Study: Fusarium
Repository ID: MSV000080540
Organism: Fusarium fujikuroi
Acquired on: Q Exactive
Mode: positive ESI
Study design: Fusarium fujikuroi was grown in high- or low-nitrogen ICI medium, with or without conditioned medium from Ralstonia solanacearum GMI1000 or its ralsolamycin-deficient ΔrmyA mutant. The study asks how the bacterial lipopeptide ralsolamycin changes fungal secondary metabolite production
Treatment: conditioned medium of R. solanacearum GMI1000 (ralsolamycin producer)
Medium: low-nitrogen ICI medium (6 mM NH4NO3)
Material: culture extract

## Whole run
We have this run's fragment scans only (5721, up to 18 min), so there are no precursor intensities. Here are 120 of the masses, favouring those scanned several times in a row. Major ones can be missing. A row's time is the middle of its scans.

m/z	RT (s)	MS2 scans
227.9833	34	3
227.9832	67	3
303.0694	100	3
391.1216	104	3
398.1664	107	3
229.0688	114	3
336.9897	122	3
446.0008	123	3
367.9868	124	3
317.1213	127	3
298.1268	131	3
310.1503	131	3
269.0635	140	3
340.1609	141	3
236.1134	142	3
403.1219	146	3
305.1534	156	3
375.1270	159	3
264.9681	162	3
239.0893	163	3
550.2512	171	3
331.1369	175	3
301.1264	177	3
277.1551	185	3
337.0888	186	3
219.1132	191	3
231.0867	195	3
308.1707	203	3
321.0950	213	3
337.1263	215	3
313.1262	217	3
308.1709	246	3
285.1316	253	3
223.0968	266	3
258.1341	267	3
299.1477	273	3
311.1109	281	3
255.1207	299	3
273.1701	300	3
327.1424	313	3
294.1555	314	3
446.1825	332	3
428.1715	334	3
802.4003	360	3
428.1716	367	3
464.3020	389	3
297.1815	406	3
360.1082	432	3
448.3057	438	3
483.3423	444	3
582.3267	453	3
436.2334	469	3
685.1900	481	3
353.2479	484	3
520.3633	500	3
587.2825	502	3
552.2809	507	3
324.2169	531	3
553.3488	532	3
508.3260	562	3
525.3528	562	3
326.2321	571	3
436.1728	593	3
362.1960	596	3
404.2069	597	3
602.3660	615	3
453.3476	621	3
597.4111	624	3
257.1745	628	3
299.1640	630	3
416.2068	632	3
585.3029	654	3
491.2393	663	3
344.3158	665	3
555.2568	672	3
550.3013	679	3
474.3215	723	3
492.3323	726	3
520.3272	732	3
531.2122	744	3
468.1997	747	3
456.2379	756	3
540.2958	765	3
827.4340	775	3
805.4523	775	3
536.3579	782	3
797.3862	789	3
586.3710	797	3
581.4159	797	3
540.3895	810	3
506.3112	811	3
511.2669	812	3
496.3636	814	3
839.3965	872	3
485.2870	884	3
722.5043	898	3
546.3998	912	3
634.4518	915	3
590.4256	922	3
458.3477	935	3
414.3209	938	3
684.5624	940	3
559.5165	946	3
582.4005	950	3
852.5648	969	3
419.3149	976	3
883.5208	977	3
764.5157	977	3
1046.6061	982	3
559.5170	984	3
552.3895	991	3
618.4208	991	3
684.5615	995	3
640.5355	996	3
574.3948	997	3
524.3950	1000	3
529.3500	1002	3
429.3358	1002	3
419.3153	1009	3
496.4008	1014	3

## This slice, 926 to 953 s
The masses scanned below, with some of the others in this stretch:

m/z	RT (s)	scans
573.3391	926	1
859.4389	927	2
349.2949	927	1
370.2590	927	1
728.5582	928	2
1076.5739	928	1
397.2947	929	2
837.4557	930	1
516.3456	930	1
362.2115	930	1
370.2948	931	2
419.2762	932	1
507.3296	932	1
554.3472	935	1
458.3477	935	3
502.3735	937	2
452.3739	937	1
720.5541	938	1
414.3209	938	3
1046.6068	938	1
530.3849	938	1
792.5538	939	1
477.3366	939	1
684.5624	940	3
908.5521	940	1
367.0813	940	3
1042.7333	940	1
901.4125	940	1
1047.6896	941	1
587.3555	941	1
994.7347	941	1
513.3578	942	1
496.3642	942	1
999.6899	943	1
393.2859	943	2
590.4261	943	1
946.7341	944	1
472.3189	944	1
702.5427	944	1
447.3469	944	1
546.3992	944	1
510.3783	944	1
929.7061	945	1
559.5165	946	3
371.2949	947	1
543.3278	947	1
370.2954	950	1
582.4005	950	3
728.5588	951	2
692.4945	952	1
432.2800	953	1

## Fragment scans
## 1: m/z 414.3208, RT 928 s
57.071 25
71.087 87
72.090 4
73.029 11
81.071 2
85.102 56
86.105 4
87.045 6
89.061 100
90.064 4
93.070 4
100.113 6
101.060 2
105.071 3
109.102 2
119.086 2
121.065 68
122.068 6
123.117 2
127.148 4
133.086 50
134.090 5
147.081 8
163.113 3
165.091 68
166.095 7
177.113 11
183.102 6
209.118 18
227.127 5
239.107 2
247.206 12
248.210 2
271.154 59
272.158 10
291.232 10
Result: Tentatively nonoxynol 4, CCCCCCCCCc1ccc(OCCOCCOCCOCCO)cc1 or a related isomer (C23H40O5, [M+NH4]+).
Peaks: 271.154 = C14H23O5+; 227.127 = C12H19O4+; 209.118 = C12H17O3+; 183.102 = C10H15O3+; 165.091 = C10H13O2+; 147.081 = C10H11O+; 127.148 = C9H19+; 121.065 = C8H9O+; 87.045 = C4H7O2+; 85.102 = C6H13+; 73.029 = C3H5O2+; 71.087 = C5H11+; 57.071 = C4H9+

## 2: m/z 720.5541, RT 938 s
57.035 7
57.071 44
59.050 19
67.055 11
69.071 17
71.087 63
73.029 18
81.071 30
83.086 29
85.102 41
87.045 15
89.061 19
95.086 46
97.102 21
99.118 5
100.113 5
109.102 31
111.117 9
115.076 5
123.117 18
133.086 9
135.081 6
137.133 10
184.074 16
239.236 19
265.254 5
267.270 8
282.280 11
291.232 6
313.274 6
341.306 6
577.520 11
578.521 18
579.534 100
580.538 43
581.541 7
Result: Composition C39H79NO8P+; not identified further.
Peaks: 579.534 = C37H71O4+; 577.520 = C37H69O4+; 341.306 = C21H41O3+; 313.274 = C19H37O3+; 291.232 = C19H31O2+; 282.280 = C18H36NO+; 267.270 = C18H35O+; 265.254 = C18H33O+; 239.236 = C16H31O+; 184.074 = C5H15NO4P+; 137.133 = C10H17+; 135.081 = C9H11O+; 123.117 = C9H15+; 115.076 = C6H11O2+; 111.117 = C8H15+; 109.102 = C8H13+; 100.113 = C6H14N+; 99.118 = C7H15+; 97.102 = C7H13+; 95.086 = C7H11+; 87.045 = C4H7O2+; 85.102 = C6H13+; 83.086 = C6H11+; 81.071 = C6H9+; 73.029 = C3H5O2+; 71.087 = C5H11+; 69.071 = C5H9+; 67.055 = C5H7+; 59.050 = C3H7O+; 57.071 = C4H9+; 57.035 = C3H5O+

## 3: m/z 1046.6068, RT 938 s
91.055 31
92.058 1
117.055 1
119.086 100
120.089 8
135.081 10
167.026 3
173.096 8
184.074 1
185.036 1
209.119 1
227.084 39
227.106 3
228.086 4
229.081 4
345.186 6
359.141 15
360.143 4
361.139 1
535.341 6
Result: Low-mass fragments fit 135.081 C9H11O+, 119.086 C9H11+, 91.055 C7H7+. Formula: undetermined. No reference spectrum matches.

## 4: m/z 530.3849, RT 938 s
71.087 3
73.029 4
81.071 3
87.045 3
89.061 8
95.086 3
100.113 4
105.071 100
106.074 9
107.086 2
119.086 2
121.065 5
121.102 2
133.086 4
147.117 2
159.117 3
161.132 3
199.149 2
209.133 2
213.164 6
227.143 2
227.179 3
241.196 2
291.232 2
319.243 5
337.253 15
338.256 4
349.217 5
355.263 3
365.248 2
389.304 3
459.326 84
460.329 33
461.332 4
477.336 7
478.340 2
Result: C32H52NO5+; most likely C32H48O5 as [M+NH4]+. No structure assigned.
Peaks: 477.336 = C32H45O3+; 459.326 = C32H43O2+; 337.253 = C24H33O+; 213.164 = C16H21+; 121.065 = C8H9O+; 105.071 = C8H9+; 73.029 = C3H5O2+
Ranked candidates for C32H48O5 [M+NH4]+: Cc1ccc(COC(=O)CCC(C)C2CCC3C4C(O)CC5CC(O)CCC5(C)C4CC(O)C23C)cc1, p=0.17; CC(CCC(=O)OCCc1ccccc1)C1CCC2C3C(O)CC4CC(O)CCC4(C)C3CC(O)C12C (in silico), p=0.09; other, p=0.74

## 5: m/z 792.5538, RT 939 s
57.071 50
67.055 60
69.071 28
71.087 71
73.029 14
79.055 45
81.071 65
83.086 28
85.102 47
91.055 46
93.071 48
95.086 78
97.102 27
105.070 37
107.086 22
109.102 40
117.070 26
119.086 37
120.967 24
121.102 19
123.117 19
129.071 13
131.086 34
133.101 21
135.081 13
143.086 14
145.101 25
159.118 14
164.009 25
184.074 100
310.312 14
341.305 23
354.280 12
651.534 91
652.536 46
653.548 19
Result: Composition C45H79NO8P+; not identified further. Likely class: Glycerophospholipids.
Peaks: 354.280 = C24H36NO+; 341.305 = C21H41O3+; 310.312 = C20H40NO+; 184.074 = C5H15NO4P+; 159.118 = C12H15+; 145.101 = C11H13+; 143.086 = C11H11+; 135.081 = C9H11O+; 133.101 = C10H13+; 131.086 = C10H11+; 129.071 = C10H9+; 123.117 = C9H15+; 121.102 = C9H13+; 119.086 = C9H11+; 117.070 = C9H9+; 109.102 = C8H13+; 107.086 = C8H11+; 105.070 = C8H9+; 97.102 = C7H13+; 95.086 = C7H11+; 93.071 = C7H9+; 91.055 = C7H7+; 85.102 = C6H13+; 83.086 = C6H11+; 81.071 = C6H9+; 79.055 = C6H7+; 73.029 = C3H5O2+; 71.087 = C5H11+; 69.071 = C5H9+; 67.055 = C5H7+

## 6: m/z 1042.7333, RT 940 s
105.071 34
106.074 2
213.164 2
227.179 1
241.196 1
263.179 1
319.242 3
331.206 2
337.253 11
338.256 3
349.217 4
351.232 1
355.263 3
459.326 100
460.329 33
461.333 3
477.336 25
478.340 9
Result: Appears at about the same time as scan 4, and together they fit one molecule, C32H48O5, as [M+NH4]+ there and [2M+NH4]+ here. That would make the ion C64H100NO10+.
Peaks: 477.336 = C32H45O3+; 459.326 = C32H43O2+; 337.253 = C24H33O+; 105.071 = C8H9+

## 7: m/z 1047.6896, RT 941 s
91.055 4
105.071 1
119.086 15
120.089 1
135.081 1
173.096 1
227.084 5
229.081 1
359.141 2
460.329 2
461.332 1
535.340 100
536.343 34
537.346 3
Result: Elutes with scan 4, and together they fit one molecule, C32H48O5, as [M+NH4]+ there and [2M+Na]+ here. So this ion is probably C64H96NaO10+.

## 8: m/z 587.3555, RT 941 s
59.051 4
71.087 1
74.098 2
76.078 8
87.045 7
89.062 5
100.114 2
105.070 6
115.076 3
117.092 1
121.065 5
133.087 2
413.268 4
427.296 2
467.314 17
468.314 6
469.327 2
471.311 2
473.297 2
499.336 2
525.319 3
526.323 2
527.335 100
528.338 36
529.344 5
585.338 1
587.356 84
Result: C32H52NaO8+; most likely C32H52O8 as [M+Na]+. No structure assigned. Likely class: Steroids and steroid derivatives.
Peaks: 587.356 = C32H52NaO8+ (precursor); 527.335 = C30H48NaO6+; 467.314 = C28H44NaO4+; 121.065 = C8H9O+; 105.070 = C8H9+; 87.045 = C4H7O2+

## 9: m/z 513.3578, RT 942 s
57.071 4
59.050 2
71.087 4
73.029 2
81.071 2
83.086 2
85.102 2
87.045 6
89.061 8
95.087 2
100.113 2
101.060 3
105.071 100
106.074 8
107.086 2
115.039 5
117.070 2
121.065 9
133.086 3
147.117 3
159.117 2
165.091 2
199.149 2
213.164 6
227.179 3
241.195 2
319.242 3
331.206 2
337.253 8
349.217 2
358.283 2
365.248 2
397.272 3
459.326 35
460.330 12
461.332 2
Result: Appears at about the same time as scan 4, and together they fit one molecule, C32H48O5, as [M+NH4]+ there and [M+H]+ here. So this ion is probably C32H49O5+.
Peaks: 459.326 = C32H43O2+; 337.253 = C24H33O+; 213.164 = C16H21+; 121.065 = C8H9O+; 115.039 = C5H7O3+; 105.071 = C8H9+; 87.045 = C4H7O2+; 71.087 = C5H11+
Ranked candidates for C32H48O5 [M+H]+: CC(CCC(=O)OCCc1ccccc1)C1CCC2C3C(O)CC4CC(O)CCC4(C)C3CC(O)C12C (in silico), p=0.07; Cc1ccc(COC(=O)CCC(C)C2CCC3C4C(O)CC5CC(O)CCC5(C)C4CC(O)C23C)cc1, p=0.04; other, p=0.89

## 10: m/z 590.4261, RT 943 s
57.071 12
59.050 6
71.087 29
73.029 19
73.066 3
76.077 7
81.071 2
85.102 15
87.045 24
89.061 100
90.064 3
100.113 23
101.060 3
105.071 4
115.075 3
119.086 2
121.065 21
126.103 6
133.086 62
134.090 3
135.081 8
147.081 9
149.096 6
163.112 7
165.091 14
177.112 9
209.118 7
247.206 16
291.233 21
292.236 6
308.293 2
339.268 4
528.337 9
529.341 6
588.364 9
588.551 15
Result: Composition C31H60NO9+; not identified further.
Peaks: 291.233 = C19H31O2+; 247.206 = C17H27O+; 209.118 = C12H17O3+; 165.091 = C10H13O2+; 163.112 = C11H15O+; 149.096 = C10H13O+; 147.081 = C10H11O+; 135.081 = C9H11O+; 121.065 = C8H9O+; 105.071 = C8H9+; 87.045 = C4H7O2+; 85.102 = C6H13+; 73.029 = C3H5O2+; 71.087 = C5H11+; 59.050 = C3H7O+; 57.071 = C4H9+

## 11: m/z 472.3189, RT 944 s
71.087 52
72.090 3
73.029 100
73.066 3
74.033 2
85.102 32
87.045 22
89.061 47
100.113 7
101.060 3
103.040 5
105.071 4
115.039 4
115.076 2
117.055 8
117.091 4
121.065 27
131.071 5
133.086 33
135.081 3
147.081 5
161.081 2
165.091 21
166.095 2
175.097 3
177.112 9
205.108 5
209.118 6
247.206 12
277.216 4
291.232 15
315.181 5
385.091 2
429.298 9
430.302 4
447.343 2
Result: Low-mass fragments fit 133.086 C6H13O3+, 131.071 C6H11O3+, 121.065 C8H9O+, 117.055 C5H9O3+, 100.113 C6H14N+, 89.061 C4H9O2+, 87.045 C4H7O2+, 85.102 C6H13+, 73.029 C3H5O2+. Formula: undetermined. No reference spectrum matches.

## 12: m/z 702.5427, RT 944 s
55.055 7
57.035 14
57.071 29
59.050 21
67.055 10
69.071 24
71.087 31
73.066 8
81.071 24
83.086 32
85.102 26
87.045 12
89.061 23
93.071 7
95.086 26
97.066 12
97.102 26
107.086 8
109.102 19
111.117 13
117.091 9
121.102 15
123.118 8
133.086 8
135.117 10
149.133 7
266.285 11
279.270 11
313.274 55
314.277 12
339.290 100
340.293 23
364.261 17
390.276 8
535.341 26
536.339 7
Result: Composition C39H77NO7P+; not identified further.
Peaks: 390.276 = C20H41NO4P+; 364.261 = C18H39NO4P+; 339.290 = C21H39O3+; 313.274 = C19H37O3+; 279.270 = C19H35O+; 266.285 = C18H36N+; 149.133 = C11H17+; 135.117 = C10H15+; 123.118 = C9H15+; 121.102 = C9H13+; 117.091 = C6H13O2+; 111.117 = C8H15+; 109.102 = C8H13+; 107.086 = C8H11+; 97.102 = C7H13+; 97.066 = C6H9O+; 95.086 = C7H11+; 93.071 = C7H9+; 87.045 = C4H7O2+; 85.102 = C6H13+; 83.086 = C6H11+; 81.071 = C6H9+; 73.066 = C4H9O+; 71.087 = C5H11+; 69.071 = C5H9+; 67.055 = C5H7+; 59.050 = C3H7O+; 57.035 = C3H5O+; 55.055 = C4H7+

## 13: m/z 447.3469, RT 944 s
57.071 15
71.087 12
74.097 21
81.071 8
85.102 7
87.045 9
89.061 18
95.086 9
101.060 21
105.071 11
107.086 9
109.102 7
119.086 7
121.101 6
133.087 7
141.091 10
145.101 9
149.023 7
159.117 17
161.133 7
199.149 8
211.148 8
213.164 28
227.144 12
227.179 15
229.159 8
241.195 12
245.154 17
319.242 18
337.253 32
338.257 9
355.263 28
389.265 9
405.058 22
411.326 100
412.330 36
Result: Tentatively CC(CCC(=O)OC(C)(C)C)C1CCC2C3C(O)CC4CC(O)CCC4(C)C3CC(O)C12C or a related isomer (C28H48O5, [M+H-H2O]+).
Peaks: 411.326 = C28H43O2+; 245.154 = C16H21O2+; 241.195 = C18H25+; 229.159 = C16H21O+; 227.179 = C17H23+; 227.144 = C16H19O+; 213.164 = C16H21+; 211.148 = C16H19+; 199.149 = C15H19+; 161.133 = C12H17+; 159.117 = C12H15+; 149.023 = C8H5O3+; 145.101 = C11H13+; 141.091 = C8H13O2+; 121.101 = C9H13+; 119.086 = C9H11+; 109.102 = C8H13+; 107.086 = C8H11+; 105.071 = C8H9+; 101.060 = C5H9O2+; 95.086 = C7H11+; 87.045 = C4H7O2+; 85.102 = C6H13+; 81.071 = C6H9+; 71.087 = C5H11+; 57.071 = C4H9+
Ranked candidates for C28H48O5 [M+H-H2O]+: CC(CCC(=O)OC(C)(C)C)C1CCC2C3C(O)CC4CC(O)CCC4(C)C3CC(O)C12C, p=0.29; CC(C)COC(=O)CCC(C)C1CCC2C3C(O)CC4CC(O)CCC4(C)C3CC(O)C12C, p=0.03; other, p=0.68

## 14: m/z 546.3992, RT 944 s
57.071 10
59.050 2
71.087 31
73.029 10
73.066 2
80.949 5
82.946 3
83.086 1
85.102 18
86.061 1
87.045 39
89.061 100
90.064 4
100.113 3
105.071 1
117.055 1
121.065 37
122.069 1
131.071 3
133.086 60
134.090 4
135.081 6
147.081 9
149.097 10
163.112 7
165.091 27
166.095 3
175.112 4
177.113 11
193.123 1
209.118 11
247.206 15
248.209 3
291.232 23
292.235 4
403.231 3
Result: Tentatively CCCCCCCCCc1ccc(OCCOCCOCCOCCOCCOCCOCCO)cc1 or a related isomer (C29H52O8, [M+NH4]+). Likely class: Benzene and substituted derivatives.
Peaks: 291.232 = C19H31O2+; 247.206 = C17H27O+; 209.118 = C12H17O3+; 165.091 = C10H13O2+; 163.112 = C11H15O+; 149.097 = C10H13O+; 147.081 = C10H11O+; 135.081 = C9H11O+; 121.065 = C8H9O+; 87.045 = C4H7O2+; 85.102 = C6H13+; 73.029 = C3H5O2+; 71.087 = C5H11+; 57.071 = C4H9+
Ranked candidates for C29H52O8 [M+NH4]+: CCCCCCCCCc1ccc(OCCOCCOCCOCCOCCOCCOCCO)cc1, p=0.22; CCCCCCC(C)(C)c1ccc(OCCOCCOCCOCCOCCOCCOCCO)cc1, p=0.18; other, p=0.60

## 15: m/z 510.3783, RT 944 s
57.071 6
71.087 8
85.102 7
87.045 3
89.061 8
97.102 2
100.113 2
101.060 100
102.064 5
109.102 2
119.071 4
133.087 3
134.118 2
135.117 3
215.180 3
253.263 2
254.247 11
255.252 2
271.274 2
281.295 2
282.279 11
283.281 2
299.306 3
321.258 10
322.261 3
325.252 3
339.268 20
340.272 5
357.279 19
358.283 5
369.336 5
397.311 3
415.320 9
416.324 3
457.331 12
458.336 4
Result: C29H52NO6+; most likely C29H48O6 as [M+NH4]+. No structure assigned.
Peaks: 457.331 = C29H45O4+; 415.320 = C27H43O3+; 369.336 = C23H45O3+; 282.279 = C18H36NO+; 254.247 = C16H32NO+; 119.071 = C5H11O3+; 101.060 = C5H9O2+; 85.102 = C6H13+; 71.087 = C5H11+; 57.071 = C4H9+

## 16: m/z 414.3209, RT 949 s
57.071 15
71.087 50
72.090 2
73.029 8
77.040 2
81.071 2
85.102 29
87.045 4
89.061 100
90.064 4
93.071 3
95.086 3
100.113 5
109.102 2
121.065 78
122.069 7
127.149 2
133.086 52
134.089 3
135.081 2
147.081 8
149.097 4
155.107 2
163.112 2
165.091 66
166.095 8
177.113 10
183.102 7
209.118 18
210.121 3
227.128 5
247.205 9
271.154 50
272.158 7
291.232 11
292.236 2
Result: Composition C23H44NO5+; not identified further.
Peaks: 271.154 = C14H23O5+; 227.128 = C12H19O4+; 209.118 = C12H17O3+; 183.102 = C10H15O3+; 165.091 = C10H13O2+; 149.097 = C10H13O+; 147.081 = C10H11O+; 121.065 = C8H9O+; 87.045 = C4H7O2+; 85.102 = C6H13+; 73.029 = C3H5O2+; 71.087 = C5H11+; 57.071 = C4H9+

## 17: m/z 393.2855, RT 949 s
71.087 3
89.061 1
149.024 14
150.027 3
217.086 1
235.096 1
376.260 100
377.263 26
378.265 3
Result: Ion formula probably C21H37N4O3+.
Peaks: 376.260 = C21H34N3O3+; 149.024 = C8H5O3+
Ranked candidates for C21H33N3O3 [M+NH4]+: CC(C)(C)C(=O)Nc1cc(NC(=O)C(C)(C)C)cc(NC(=O)C(C)(C)C)c1, p=0.25; other, p=0.75

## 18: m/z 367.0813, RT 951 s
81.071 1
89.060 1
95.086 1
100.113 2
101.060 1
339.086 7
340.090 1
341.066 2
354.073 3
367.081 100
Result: Ion formula probably C20H15O7+. A better scan would help confirm this.
Peaks: 367.081 = C20H15O7+ (precursor); 354.073 = C19H14O7+•; 341.066 = C18H13O7+; 339.086 = C19H15O6+
Ranked candidates for C20H14O7 [M+H]+: COc1cc(OC)c2c(=C=O)c3c(OC)cc(C(=O)O)cc3c(=C=O)c2c1, p=0.12; other, p=0.88

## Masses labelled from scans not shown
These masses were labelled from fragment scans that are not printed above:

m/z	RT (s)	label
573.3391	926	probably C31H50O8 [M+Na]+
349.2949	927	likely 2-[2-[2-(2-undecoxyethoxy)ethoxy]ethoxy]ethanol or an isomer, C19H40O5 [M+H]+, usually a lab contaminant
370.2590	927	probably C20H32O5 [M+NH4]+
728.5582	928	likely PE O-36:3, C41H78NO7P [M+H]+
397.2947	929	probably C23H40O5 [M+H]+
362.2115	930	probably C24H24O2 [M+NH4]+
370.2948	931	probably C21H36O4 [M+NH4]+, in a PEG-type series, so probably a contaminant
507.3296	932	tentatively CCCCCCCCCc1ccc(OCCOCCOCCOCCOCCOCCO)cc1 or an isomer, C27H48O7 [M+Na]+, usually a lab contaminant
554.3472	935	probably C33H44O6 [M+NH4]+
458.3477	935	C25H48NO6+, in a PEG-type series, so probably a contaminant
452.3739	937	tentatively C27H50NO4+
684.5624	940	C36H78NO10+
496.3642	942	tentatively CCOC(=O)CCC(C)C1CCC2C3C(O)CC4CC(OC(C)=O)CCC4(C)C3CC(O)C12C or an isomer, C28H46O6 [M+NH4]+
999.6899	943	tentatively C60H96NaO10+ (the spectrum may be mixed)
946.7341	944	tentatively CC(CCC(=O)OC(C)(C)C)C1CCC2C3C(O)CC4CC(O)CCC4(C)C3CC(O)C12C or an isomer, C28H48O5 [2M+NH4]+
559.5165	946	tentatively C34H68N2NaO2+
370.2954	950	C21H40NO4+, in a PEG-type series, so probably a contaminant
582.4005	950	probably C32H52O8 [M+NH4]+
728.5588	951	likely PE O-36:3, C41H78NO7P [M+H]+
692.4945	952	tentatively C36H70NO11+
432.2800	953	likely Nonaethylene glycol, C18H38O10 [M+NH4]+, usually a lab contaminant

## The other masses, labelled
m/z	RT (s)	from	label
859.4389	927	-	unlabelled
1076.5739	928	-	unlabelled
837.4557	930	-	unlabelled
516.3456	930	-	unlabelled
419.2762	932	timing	probably [M+Na]+ of the molecule that gives 397.2947 (C23H40O5)
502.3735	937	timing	probably [M+NH4]+ of the molecule that gives 507.3296 (tentatively CCCCCCCCCc1ccc(OCCOCCOCCOCCOCCOCCO)cc1 or an isomer), usually a lab contaminant
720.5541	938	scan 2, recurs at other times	C39H79NO8P+ (perhaps background, or a peak's tail)
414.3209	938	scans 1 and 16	tentatively nonoxynol 4 or an isomer, C23H40O5 [M+NH4]+, usually a lab contaminant
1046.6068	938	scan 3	unlabelled
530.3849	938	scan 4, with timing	probably [M+NH4]+ of the molecule that gives 513.3578 (C32H48O5)
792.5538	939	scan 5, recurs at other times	C45H79NO8P+ (perhaps background, or a peak's tail)
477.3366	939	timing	probably [M+H-2H2O]+ of the molecule that gives 513.3578 (C32H48O5)
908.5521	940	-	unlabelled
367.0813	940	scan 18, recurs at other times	tentatively C20H15O7+ (perhaps background, or a peak's tail)
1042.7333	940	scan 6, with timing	probably [2M+NH4]+ of the molecule that gives 513.3578 (C32H48O5)
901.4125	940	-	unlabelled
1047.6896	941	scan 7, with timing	probably [2M+Na]+ of the molecule that gives 513.3578 (C32H48O5)
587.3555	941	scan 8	probably C32H52O8 [M+Na]+
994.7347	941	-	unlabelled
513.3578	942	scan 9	probably C32H48O5 [M+H]+
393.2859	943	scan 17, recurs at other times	tentatively C21H37N4O3+ (perhaps background, or a peak's tail)
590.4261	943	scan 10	C31H60NO9+
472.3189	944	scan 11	unlabelled
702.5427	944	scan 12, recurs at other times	C39H77NO7P+ (perhaps background, or a peak's tail)
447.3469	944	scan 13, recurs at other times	tentatively CC(CCC(=O)OC(C)(C)C)C1CCC2C3C(O)CC4CC(O)CCC4(C)C3CC(O)C12C or an isomer, C28H48O5 [M+H-H2O]+ (perhaps background, or a peak's tail)
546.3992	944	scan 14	tentatively CCCCCCCCCc1ccc(OCCOCCOCCOCCOCCOCCOCCO)cc1 or an isomer, C29H52O8 [M+NH4]+, usually a lab contaminant
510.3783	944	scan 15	probably C29H48O6 [M+NH4]+
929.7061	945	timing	probably [2M+H]+ of the molecule that gives 946.7341 (C28H48O5)
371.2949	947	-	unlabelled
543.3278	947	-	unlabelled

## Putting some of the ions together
- At 929 s, 2 masses probably come from one molecule, C23H40O5: 397.2947 [M+H]+ and 419.2762 [M+Na]+.
- At 932 s, 2 masses probably come from one molecule, tentatively CCCCCCCCCc1ccc(OCCOCCOCCOCCOCCOCCO)cc1 or an isomer (C27H48O7), usually a lab contaminant: 507.3296 [M+Na]+ and 502.3735 [M+NH4]+.
- At 942 s, 5 masses probably come from one molecule, C32H48O5: 513.3578 [M+H]+, 530.3849 [M+NH4]+, 477.3366 [M+H-2H2O]+, 1047.6896 [2M+Na]+ and 1042.7333 [2M+NH4]+.
- At 944 s, 2 masses probably come from one molecule, tentatively CC(CCC(=O)OC(C)(C)C)C1CCC2C3C(O)CC4CC(O)CCC4(C)C3CC(O)C12C or an isomer (C28H48O5): 946.7341 [2M+NH4]+ and 929.7061 [2M+H]+.